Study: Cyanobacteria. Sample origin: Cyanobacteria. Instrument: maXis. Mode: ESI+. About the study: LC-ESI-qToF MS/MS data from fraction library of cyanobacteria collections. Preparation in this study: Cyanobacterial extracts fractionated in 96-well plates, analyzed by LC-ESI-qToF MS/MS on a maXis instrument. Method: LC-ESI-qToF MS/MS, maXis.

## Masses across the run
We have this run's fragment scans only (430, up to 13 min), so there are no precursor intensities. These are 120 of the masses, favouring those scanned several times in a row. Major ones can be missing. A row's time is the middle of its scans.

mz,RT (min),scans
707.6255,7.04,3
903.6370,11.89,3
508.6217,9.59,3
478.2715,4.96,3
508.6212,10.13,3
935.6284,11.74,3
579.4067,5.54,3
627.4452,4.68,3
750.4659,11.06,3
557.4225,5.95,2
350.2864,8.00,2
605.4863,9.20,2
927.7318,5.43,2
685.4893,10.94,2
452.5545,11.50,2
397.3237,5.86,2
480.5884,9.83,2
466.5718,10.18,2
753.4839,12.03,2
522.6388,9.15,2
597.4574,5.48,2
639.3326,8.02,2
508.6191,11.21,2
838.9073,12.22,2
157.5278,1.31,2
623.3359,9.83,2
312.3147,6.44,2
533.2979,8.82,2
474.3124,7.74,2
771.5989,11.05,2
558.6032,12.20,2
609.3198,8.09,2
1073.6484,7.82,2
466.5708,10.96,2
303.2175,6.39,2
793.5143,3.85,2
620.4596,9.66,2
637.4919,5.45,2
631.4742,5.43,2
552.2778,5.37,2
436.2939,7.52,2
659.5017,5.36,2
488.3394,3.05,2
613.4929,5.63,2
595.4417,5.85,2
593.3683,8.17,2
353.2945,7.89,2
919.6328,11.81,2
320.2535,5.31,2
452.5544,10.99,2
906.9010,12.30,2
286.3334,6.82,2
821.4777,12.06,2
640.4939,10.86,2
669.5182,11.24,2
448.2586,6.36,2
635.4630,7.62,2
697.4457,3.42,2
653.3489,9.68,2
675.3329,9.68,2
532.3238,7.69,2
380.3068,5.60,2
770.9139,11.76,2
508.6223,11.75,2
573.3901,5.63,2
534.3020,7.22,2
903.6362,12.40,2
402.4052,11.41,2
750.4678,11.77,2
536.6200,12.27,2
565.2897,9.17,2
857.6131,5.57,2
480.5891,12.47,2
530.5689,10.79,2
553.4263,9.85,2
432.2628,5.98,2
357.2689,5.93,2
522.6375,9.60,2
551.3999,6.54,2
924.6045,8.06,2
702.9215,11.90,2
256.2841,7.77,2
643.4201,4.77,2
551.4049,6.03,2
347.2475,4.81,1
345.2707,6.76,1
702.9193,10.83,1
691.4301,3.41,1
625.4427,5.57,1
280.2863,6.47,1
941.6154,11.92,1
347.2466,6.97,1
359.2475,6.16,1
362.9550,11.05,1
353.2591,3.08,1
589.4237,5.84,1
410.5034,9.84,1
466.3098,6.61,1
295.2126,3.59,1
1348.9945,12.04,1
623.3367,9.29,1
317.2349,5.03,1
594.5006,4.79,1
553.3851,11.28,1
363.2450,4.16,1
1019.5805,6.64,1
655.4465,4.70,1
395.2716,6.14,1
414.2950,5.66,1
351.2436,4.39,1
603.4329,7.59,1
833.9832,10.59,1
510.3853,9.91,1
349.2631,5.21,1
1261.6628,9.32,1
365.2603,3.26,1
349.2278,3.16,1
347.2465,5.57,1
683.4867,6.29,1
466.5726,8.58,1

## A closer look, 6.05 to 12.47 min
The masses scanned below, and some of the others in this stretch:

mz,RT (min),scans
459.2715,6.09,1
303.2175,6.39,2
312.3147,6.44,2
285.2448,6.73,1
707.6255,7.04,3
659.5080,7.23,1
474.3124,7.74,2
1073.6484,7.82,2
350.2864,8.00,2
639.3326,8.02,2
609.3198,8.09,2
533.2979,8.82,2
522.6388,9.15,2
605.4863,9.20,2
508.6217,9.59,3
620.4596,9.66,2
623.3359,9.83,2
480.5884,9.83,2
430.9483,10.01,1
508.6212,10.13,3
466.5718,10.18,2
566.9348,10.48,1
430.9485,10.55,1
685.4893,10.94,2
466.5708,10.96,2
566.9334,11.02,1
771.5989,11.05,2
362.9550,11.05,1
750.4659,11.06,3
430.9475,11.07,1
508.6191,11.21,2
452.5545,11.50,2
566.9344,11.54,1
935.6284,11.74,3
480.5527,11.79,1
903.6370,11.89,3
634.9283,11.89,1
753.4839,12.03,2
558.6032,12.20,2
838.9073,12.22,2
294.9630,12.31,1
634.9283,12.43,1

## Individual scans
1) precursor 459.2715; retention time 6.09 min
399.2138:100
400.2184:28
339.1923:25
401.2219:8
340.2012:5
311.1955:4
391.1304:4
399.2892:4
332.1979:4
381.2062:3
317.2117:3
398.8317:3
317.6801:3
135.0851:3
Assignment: Tentative composition C22H44KO7+. Another ion of the same compound would help confirm this. Confidence 0.62.
Peak assignments:
311.1955: C16H32KO3+
339.1923: C17H32KO4+
399.2138: C19H36KO6+ (C3H8O lost)

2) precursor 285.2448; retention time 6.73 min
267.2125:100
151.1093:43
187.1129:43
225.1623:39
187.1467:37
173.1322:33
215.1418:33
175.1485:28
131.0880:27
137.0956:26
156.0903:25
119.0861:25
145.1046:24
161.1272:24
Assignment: Tentative composition C17H33O3+. May be an in-source fragment. Some main peaks are unassigned, so the spectrum may be mixed.

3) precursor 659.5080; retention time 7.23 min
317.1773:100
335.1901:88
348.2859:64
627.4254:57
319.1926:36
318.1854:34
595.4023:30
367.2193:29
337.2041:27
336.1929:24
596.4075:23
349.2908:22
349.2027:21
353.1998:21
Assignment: Tentative composition C32H71N2O11+. Another ion of the same compound would help confirm this.

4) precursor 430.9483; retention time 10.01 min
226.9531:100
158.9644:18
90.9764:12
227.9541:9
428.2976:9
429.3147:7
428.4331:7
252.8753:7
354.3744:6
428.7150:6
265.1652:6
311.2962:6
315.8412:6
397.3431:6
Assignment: Likely inorganic or metal-containing ion. Confidence 0.80.

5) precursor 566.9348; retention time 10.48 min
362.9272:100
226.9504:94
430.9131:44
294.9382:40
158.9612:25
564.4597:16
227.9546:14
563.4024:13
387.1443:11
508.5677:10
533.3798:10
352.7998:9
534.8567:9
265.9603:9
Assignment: Likely inorganic or metal-containing ion. Confidence 0.80.

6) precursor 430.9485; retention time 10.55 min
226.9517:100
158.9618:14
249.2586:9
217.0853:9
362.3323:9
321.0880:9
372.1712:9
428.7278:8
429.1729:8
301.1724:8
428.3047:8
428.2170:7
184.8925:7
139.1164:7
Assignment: Likely inorganic or metal-containing ion. This scan alone may not settle the call. Confidence 0.74.

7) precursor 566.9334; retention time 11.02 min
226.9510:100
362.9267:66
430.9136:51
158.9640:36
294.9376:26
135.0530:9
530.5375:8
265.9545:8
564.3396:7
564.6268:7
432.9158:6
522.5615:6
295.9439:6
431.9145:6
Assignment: Likely inorganic or metal-containing ion. Confidence 0.80.

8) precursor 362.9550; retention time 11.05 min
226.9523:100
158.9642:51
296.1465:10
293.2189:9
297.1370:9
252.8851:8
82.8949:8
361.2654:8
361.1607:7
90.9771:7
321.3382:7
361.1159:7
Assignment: Likely inorganic or metal-containing ion. Confidence 0.80.

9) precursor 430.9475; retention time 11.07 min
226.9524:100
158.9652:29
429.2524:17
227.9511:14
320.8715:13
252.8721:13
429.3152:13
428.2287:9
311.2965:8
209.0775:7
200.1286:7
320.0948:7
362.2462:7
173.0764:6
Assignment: Likely inorganic or metal-containing ion. This scan alone may not settle the call. Confidence 0.73.

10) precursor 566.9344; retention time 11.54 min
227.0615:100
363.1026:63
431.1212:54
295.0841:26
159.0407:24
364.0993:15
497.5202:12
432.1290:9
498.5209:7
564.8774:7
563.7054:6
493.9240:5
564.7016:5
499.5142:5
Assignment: Likely inorganic or metal-containing ion. This scan alone may not settle the call. Confidence 0.67.

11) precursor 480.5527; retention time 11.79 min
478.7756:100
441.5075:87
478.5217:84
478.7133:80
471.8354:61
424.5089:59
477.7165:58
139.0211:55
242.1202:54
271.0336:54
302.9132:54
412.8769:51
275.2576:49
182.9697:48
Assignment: Tentative composition C33H70N+. This scan alone may not settle the call.

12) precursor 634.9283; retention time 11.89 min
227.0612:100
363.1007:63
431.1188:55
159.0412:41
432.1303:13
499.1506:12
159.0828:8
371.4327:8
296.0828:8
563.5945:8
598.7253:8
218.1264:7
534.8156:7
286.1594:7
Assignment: Likely inorganic or metal-containing ion. This scan alone may not settle the call. Confidence 0.72.

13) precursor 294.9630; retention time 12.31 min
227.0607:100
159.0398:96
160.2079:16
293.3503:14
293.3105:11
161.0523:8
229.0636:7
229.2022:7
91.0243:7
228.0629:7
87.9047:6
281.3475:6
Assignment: Likely inorganic or metal-containing ion. This scan alone may not settle the call. Confidence 0.72.

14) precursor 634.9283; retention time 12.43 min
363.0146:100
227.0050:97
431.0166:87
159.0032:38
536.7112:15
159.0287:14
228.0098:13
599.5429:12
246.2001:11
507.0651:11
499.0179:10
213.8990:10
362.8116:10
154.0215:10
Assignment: Likely inorganic or metal-containing ion. This scan alone may not settle the call. Confidence 0.52.

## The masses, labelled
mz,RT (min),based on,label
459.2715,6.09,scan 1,tentatively C22H44KO7+
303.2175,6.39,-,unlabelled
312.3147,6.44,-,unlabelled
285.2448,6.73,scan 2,tentatively C17H33O3+ (the spectrum may be mixed)
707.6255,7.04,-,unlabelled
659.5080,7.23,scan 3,tentatively C32H71N2O11+
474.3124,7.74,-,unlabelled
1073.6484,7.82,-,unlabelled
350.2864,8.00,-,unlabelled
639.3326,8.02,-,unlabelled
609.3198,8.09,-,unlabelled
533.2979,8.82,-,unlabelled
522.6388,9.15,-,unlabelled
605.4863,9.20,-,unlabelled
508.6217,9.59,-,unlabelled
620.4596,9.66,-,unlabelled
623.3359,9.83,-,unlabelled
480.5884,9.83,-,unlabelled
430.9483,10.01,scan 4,probably an inorganic or metal-containing ion
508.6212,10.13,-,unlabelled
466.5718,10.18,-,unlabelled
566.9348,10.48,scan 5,probably an inorganic or metal-containing ion
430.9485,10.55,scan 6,probably an inorganic or metal-containing ion
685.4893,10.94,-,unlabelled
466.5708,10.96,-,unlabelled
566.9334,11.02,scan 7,probably an inorganic or metal-containing ion
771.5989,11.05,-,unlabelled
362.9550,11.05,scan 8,probably an inorganic or metal-containing ion
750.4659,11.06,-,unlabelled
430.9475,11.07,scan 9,probably an inorganic or metal-containing ion
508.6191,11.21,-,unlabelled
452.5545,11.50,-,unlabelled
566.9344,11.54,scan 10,probably an inorganic or metal-containing ion
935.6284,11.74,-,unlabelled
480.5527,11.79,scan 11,tentatively C33H70N+
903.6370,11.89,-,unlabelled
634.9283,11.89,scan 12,probably an inorganic or metal-containing ion
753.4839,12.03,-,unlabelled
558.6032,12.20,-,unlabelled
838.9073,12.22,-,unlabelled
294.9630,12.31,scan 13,probably an inorganic or metal-containing ion
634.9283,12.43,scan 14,probably an inorganic or metal-containing ion